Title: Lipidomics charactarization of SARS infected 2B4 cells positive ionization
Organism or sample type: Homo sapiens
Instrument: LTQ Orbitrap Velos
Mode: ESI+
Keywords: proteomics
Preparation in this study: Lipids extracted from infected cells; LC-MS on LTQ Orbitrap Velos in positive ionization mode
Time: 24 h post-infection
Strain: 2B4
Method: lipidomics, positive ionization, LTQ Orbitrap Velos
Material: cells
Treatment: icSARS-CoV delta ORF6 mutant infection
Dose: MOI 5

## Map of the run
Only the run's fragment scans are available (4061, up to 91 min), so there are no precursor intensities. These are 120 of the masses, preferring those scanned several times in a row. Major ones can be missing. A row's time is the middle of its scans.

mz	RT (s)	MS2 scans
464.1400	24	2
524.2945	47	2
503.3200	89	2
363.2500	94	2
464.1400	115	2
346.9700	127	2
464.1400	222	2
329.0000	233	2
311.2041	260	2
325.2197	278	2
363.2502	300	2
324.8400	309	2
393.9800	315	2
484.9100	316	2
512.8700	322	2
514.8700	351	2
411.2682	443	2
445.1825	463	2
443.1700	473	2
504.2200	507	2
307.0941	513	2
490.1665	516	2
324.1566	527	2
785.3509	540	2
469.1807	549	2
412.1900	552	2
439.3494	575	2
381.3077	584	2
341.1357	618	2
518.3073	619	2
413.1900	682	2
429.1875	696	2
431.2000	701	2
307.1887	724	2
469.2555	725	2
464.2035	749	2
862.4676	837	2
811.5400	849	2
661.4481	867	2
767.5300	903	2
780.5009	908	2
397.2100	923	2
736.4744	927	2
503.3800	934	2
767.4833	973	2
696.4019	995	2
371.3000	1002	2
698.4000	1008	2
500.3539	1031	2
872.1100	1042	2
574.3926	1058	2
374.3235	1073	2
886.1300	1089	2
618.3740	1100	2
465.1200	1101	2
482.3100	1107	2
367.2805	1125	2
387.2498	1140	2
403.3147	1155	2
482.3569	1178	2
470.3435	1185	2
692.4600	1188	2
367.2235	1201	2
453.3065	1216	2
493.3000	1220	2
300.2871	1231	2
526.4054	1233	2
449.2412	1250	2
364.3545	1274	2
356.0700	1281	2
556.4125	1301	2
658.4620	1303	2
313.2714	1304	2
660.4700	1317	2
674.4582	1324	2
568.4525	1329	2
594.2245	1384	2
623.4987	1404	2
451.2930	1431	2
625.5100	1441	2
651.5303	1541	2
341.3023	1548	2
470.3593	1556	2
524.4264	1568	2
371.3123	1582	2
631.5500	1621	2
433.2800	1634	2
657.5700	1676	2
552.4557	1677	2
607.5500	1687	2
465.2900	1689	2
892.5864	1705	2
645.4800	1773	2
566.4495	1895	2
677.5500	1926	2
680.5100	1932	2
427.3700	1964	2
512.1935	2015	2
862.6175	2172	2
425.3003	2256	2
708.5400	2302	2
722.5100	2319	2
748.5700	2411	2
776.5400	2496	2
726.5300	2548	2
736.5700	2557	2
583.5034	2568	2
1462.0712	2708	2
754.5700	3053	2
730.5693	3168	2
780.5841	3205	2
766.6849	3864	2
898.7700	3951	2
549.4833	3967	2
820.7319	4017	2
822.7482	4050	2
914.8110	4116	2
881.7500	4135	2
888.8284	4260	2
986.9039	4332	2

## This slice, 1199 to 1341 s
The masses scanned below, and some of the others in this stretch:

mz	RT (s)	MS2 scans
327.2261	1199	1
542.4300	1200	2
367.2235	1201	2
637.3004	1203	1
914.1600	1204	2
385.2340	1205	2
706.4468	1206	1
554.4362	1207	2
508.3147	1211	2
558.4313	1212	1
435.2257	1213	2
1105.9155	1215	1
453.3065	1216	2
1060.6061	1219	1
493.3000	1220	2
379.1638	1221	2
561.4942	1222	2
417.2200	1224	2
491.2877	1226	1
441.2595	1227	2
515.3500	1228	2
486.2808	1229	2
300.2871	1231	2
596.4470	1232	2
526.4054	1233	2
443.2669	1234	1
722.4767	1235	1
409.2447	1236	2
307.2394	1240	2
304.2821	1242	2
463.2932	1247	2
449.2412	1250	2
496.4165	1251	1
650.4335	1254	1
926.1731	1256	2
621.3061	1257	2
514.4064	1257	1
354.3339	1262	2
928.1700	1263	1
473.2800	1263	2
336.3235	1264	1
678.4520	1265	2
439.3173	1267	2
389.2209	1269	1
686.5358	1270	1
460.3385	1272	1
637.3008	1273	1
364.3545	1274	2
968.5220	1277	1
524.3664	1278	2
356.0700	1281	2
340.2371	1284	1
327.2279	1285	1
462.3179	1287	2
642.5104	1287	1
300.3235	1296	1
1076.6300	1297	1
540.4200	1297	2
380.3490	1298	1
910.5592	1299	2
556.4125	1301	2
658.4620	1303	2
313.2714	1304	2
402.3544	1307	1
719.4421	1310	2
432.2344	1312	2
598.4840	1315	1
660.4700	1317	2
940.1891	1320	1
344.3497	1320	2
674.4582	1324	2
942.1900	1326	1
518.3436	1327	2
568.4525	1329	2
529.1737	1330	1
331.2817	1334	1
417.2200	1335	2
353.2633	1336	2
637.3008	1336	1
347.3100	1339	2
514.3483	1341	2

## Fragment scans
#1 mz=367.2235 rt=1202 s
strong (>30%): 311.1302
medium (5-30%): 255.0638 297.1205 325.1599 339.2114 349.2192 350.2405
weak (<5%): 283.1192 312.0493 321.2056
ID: Composition C24H31O3+; not identified further. This ion alone may not settle the call. Much of the strong signal is not assigned to this ion.

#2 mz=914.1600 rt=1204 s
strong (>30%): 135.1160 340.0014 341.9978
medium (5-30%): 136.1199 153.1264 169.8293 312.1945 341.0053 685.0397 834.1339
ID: Best ion formula, uncertain: C27H45N7O20P3S+. What was isolated is the M+2 isotope of that ion.

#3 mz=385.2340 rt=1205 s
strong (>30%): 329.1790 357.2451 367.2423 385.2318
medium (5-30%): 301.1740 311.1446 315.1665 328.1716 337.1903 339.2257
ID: Best ion formula, uncertain: C24H33O4+. A better scan would help confirm this. Much of the strong signal is not assigned to this ion.

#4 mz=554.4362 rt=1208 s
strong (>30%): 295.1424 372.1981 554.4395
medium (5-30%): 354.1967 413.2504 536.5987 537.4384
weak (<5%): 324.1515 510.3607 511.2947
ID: Best ion formula, uncertain: C32H60NO6+. A better scan would help confirm this.

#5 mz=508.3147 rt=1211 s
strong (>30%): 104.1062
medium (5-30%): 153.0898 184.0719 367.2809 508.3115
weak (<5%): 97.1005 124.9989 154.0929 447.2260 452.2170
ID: Best ion formula, uncertain: C28H47NO5P+. This ion alone may not settle the call.
Fragment ions:
153.0898 C9H13O2+
184.0719 C5H15NO4P+
508.3115 C28H47NO5P+ (precursor)

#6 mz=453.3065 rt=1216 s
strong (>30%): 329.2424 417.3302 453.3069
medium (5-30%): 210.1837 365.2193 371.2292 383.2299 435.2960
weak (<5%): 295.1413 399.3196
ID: Losses from the precursor: H2O to 435.2960, HCl to 417.3302.

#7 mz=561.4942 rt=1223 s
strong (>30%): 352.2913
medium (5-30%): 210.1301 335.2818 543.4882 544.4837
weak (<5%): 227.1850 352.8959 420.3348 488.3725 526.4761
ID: Best ion formula, uncertain: C35H65N2O3+. A better scan would help confirm this. Much of the strong signal is not assigned to this ion.

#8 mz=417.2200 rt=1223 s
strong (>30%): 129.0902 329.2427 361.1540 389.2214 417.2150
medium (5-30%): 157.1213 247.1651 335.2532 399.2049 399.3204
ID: Small ions: 157.1213 C9H17O2+, 129.0902 C7H13O2+.

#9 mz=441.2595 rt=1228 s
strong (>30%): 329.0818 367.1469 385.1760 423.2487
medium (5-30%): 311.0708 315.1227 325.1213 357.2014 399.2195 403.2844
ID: Composition C27H37O5+; not identified further. A better scan would help confirm this. Much of the strong signal is not assigned to this ion.

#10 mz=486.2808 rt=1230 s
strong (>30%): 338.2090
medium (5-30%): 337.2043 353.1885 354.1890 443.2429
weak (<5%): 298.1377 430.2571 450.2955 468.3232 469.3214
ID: Best ion formula, uncertain: C28H40NO6+. A better scan would help confirm this.
Fragment ions:
338.2090 C22H28NO2+
353.1885 C26H25O+
354.1890 C18H28NO6+

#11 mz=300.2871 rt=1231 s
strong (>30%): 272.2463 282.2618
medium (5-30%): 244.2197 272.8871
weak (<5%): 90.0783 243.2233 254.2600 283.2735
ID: Composition C18H38NO2+; not identified further. Much of the strong signal is not assigned to this ion.

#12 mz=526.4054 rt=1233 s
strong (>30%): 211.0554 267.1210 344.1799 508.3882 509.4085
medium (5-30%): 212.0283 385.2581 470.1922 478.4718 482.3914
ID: Best ion formula, uncertain: C30H56NO6+. A better scan would help confirm this.

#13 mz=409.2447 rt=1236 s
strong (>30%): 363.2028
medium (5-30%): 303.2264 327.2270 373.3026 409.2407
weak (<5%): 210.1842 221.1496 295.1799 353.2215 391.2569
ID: Best ion formula, uncertain: C25H33N2O3+. A better scan would help confirm this.
Fragment ions:
363.2028 C23H27N2O2+ (loss of C2H6O)

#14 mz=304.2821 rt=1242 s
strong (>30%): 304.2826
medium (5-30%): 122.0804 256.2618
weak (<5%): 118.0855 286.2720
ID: [M+H]+ of C17H37NO3; a weak lead is N,N-bis(2-hydroxyethyl)tridecan-1-amine oxide, CCCCCCCCCCCCC[N+]([O-])(CCO)CCO or something close to it.
Fragment ions:
118.0855 C5H12NO2+
122.0804 C4H12NO3+
256.2618 C16H34NO+ (loss of CH4O2)
286.2720 C17H36NO2+ (loss of H2O)
304.2826 C17H38NO3+ (precursor)
Ranked candidates for C17H37NO3 [M+H]+:
N,N-bis(2-hydroxyethyl)tridecan-1-amine oxide, CCCCCCCCCCCCC[N+]([O-])(CCO)CCO, p=0.39
none of these, p=0.61

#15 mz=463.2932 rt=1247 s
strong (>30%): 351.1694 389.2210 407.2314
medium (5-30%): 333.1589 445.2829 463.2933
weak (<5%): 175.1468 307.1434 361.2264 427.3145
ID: Losses from the precursor: H2O to 445.2829, C4H8 to 407.2314. Tentative formulas, best first: C27H44O4P+, score 0.52. Assuming C27H44O4P+: peaks explained: 445.2829 C27H42O3P+, 407.2314 C23H36O4P+, 389.2210 C23H34O3P+, 351.1694 C19H28O4P+, 333.1589 C19H26O3P+, 307.1434 C17H24O3P+.

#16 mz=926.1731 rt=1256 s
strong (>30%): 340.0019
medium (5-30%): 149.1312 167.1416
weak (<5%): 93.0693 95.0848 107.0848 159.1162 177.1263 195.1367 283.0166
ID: Small ions: 167.1416 C11H19O+, 149.1312 C11H17+.

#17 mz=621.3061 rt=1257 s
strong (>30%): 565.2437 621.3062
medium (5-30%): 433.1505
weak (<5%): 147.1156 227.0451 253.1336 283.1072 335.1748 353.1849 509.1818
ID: Losses from the precursor: C4H8 to 565.2437. Tentative formulas, best first: C33H51O7P2+, score 0.32.

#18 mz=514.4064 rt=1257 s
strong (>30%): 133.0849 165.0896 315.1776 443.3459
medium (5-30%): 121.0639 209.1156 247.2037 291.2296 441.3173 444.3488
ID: Likely formula C29H52O6 ([M+NH4]+, ion C29H56NO6+).
Fragment ions:
121.0639 C8H9O+
165.0896 C10H13O2+
209.1156 C12H17O3+
247.2037 C17H27O+
315.1776 C16H27O6+
441.3173 C25H45O6+ (loss of C4H11N)

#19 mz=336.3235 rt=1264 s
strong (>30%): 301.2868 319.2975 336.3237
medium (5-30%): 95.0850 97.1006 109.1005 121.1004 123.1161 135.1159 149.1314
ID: Composition C22H42NO+; not identified further.
Fragment ions:
95.0850 C7H11+
97.1006 C7H13+
109.1005 C8H13+
121.1004 C9H13+
123.1161 C9H15+
135.1159 C10H15+
149.1314 C11H17+
301.2868 C22H37+ (loss of H2O + NH3)
319.2975 C22H39O+ (loss of NH3)
336.3237 C22H42NO+ (precursor)

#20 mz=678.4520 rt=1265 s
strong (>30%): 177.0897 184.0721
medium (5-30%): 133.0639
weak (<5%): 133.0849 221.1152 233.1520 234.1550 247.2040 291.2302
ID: Tentative formulas, best first: C38H64NO9+, score 0.84. If right, neutral C38H63NO9, [M+H]+. Assuming C38H64NO9+: peaks explained: 177.0897 C11H13O2+, 133.0639 C9H9O+.

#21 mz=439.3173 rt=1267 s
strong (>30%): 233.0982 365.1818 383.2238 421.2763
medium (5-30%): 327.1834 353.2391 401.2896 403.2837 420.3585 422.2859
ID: Composition C29H43O3+; not identified further. A better scan would help confirm this. Much of the strong signal is not assigned to this ion.

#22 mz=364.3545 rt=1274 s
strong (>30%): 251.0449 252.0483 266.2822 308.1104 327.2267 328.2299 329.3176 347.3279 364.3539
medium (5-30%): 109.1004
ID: Composition C24H46NO+; not identified further.

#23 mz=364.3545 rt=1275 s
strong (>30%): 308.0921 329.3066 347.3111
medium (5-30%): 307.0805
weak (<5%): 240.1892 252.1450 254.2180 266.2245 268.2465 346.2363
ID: Composition C24H46NO+; not identified further. A better scan would help confirm this. Much of the strong signal is not assigned to this ion.

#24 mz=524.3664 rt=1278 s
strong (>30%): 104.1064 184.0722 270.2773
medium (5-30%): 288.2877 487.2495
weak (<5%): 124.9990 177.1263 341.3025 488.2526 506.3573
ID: Level 3: LPC 18:0 | C26H54NO7P | [M+H]+.
Fragment ions:
104.1064 C5H14NO+
124.9990 C2H6O4P+
184.0722 C5H15NO4P+
270.2773 C17H36NO+
288.2877 C17H38NO2+
341.3025 C21H41O3+

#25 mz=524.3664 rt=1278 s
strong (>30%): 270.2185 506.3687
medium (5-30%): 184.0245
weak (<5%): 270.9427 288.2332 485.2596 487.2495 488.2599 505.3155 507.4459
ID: Best ion formula, uncertain: C26H55NO7P+. A better scan would help confirm this. Much of the strong signal is not assigned to this ion.

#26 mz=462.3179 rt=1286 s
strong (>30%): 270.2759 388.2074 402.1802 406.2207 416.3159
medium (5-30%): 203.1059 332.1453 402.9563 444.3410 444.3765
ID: Best ion formula, uncertain: C27H44NO5+. A better scan would help confirm this.

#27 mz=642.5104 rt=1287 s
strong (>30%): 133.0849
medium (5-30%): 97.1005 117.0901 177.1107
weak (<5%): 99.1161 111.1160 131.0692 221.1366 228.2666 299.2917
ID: Likely formula C33H68O10 ([M+NH4]+, ion C33H72NO10+).
Fragment ions:
97.1005 C7H13+
111.1160 C8H15+
117.0901 C6H13O2+
131.0692 C6H11O3+
133.0849 C6H13O3+
177.1107 C8H17O4+

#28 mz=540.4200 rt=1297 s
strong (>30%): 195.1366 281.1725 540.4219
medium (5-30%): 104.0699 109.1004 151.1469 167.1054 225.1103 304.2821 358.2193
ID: Best ion formula, uncertain: C31H58NO6+.
Fragment ions:
104.0699 C4H10NO2+
109.1004 C8H13+
151.1469 C11H19+
167.1054 C10H15O2+
195.1366 C12H19O2+
225.1103 C12H17O4+
281.1725 C16H25O4+
304.2821 C17H38NO3+
358.2193 C18H32NO6+
540.4219 C31H58NO6+ (precursor)

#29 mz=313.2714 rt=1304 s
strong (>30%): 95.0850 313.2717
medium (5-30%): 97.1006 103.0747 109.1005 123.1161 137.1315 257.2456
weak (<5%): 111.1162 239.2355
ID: Composition C19H37O3+; not identified further.
Fragment ions:
95.0850 C7H11+
97.1006 C7H13+
103.0747 C5H11O2+
109.1005 C8H13+
111.1162 C8H15+
123.1161 C9H15+
137.1315 C10H17+
239.2355 C16H31O+ (loss of C3H6O2)
257.2456 C16H33O2+ (loss of C3H4O)
313.2717 C19H37O3+ (precursor)

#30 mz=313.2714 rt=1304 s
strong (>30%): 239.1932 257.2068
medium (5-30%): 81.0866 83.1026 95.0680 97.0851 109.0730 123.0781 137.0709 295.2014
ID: Composition C19H37O3+; not identified further. A better scan would help confirm this. Much of the strong signal is not assigned to this ion.

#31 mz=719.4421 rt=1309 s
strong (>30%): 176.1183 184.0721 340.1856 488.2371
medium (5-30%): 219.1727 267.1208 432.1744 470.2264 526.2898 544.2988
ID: Tentative formulas, best first: C39H63N2O10+, score 0.19.

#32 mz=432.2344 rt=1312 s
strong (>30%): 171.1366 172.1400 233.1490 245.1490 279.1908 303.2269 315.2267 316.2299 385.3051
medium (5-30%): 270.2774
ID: Small ions: 171.1366 C10H19O2+.

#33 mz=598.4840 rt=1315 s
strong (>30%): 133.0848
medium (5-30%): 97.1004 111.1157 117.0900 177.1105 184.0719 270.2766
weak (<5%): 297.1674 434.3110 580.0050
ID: Likely formula C31H64O9 ([M+NH4]+, ion C31H68NO9+).
Fragment ions:
97.1004 C7H13+
111.1157 C8H15+
117.0900 C6H13O2+
270.2766 C17H36NO+
Ranked candidates for C31H64O9 [M+NH4]+:
CCCCCCCCCCCCCCCOCCOCCOCCOCCOCCOCCOCCOCCO, p=0.48
CC(C)CCCC(C)CCCC(C)CCOCCOCCOCCOCCOCCOCCOCCOCCO, p=0.07
none of these, p=0.45

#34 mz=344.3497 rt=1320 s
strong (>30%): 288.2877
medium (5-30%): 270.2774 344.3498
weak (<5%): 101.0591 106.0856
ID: Best ion formula, uncertain: C21H46NO2+.
Fragment ions:
270.2774 C17H36NO+ (loss of C4H10O)
288.2877 C17H38NO2+ (loss of C4H8)
344.3498 C21H46NO2+ (precursor)

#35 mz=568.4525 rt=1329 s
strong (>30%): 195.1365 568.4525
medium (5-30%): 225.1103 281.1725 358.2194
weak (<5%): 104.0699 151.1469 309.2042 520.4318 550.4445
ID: Best ion formula, uncertain: C33H62NO6+.
Fragment ions:
104.0699 C4H10NO2+
151.1469 C11H19+
195.1365 C12H19O2+
225.1103 C12H17O4+
281.1725 C16H25O4+
309.2042 C18H29O4+
358.2194 C18H32NO6+
520.4318 C32H58NO4+ (loss of CH4O2)
550.4445 C33H60NO5+ (loss of H2O)
568.4525 C33H62NO6+ (precursor)

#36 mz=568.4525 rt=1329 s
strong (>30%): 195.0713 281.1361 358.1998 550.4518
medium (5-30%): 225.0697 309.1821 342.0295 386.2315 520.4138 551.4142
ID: Best ion formula, uncertain: C33H62NO6+. A better scan would help confirm this.

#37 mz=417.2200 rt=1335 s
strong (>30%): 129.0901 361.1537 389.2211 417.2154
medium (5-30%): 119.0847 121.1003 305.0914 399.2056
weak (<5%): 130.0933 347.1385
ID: Small ions: 129.0901 C7H13O2+, 121.1003 C9H13+, 119.0847 C9H11+.

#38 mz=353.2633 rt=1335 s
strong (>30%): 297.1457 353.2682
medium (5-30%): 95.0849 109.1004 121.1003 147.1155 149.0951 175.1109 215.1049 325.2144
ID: Small ions: 149.0951 C10H13O+, 147.1155 C11H15+, 121.1003 C9H13+, 109.1004 C8H13+, 95.0849 C7H11+.

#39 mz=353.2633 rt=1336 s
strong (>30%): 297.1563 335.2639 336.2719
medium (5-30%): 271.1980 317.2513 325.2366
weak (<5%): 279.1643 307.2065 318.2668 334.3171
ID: Composition C19H38NaO4+; not identified further. This ion alone may not settle the call. Much of the strong signal is not assigned to this ion.

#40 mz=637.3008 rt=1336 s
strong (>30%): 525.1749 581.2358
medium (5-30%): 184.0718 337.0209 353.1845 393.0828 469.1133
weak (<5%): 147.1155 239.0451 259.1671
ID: Best ion formula, uncertain: C33H51O8P2+. A better scan would help confirm this.
Fragment ions:
337.0209 C11H15O8P2+
353.1845 C19H30O4P+
393.0828 C15H23O8P2+
469.1133 C21H27O8P2+
525.1749 C25H35O8P2+

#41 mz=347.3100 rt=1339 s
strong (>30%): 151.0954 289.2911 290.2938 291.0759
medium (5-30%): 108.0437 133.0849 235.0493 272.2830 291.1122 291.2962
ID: Small ions: 133.0849 C6H13O3+, 108.0437 C6H6NO+. Commonly read as 133.0849 (polyethylene glycol unit), though other structures fit.

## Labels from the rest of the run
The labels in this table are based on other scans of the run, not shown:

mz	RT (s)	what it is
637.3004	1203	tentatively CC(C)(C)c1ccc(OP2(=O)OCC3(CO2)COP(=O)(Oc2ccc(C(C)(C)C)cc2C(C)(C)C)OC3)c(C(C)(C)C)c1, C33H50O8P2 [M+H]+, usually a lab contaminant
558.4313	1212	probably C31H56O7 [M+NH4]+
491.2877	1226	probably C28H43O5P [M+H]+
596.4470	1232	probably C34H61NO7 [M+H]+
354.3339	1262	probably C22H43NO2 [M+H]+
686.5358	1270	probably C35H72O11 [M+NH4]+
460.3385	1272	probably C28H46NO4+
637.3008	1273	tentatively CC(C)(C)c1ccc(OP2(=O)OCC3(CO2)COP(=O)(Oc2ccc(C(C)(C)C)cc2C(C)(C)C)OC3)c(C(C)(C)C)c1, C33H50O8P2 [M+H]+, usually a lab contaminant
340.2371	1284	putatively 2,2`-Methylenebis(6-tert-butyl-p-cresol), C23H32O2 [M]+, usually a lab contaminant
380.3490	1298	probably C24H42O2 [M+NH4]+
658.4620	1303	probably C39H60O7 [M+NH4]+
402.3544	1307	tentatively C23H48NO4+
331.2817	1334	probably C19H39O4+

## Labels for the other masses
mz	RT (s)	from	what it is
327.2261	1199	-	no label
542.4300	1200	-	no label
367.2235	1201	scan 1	probably C24H31O3+ (the spectrum may be mixed)
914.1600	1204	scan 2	perhaps an isotope peak of C27H45N7O20P3S+
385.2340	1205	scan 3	tentatively C24H33O4+ (the spectrum may be mixed)
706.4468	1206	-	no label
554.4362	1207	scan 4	tentatively C32H60NO6+
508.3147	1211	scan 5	tentatively C28H47NO5P+
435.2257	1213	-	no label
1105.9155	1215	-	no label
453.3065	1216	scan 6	no label
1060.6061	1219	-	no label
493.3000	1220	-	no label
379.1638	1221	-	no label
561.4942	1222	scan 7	tentatively C35H65N2O3+ (the spectrum may be mixed)
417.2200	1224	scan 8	no label
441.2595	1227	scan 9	probably C27H37O5+ (the spectrum may be mixed)
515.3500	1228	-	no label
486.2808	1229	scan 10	tentatively C28H40NO6+
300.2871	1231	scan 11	probably C18H38NO2+ (the spectrum may be mixed)
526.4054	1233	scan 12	tentatively C30H56NO6+
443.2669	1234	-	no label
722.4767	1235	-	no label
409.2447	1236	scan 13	tentatively C25H33N2O3+
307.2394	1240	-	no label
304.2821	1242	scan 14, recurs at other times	tentatively N,N-bis(2-hydroxyethyl)tridecan-1-amine oxide or an isomer, C17H37NO3 [M+H]+, usually a lab contaminant (perhaps background, or a peak's tail)
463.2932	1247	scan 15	no label
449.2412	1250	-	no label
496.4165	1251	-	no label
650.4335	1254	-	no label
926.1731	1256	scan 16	no label
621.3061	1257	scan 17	no label
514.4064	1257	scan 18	probably C29H52O6 [M+NH4]+
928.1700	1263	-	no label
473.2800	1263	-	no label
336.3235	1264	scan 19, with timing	probably [M+H-H2O]+ of the molecule that gives 354.3339 (C22H43NO2)
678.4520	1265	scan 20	no label
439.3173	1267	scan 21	probably C29H43O3+ (the spectrum may be mixed)
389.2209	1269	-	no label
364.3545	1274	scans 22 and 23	probably C24H46NO+
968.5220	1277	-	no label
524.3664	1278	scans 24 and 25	LPC 18:0, C26H54NO7P [M+H]+
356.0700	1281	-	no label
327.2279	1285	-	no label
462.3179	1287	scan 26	tentatively C27H44NO5+
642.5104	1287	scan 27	probably C33H68O10 [M+NH4]+
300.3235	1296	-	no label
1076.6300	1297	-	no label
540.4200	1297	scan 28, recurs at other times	tentatively C31H58NO6+ (perhaps background, or a peak's tail)
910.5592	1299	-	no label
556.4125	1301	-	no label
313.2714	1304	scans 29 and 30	C19H37O3+
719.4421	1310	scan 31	no label
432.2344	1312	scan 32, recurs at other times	no label (perhaps background, or a peak's tail)
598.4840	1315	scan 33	probably C31H64O9 [M+NH4]+
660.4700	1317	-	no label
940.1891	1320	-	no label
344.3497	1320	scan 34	tentatively C21H46NO2+
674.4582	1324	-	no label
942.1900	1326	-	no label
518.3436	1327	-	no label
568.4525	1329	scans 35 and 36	tentatively C33H62NO6+
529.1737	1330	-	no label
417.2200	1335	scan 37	no label
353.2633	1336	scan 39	probably C19H38NaO4+ (the spectrum may be mixed)
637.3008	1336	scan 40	tentatively C33H51O8P2+
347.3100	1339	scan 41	no label
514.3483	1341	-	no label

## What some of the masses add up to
- At 1262 s, 2 masses probably come from one molecule, C22H43NO2: 354.3339 [M+H]+ and 336.3235 [M+H-H2O]+.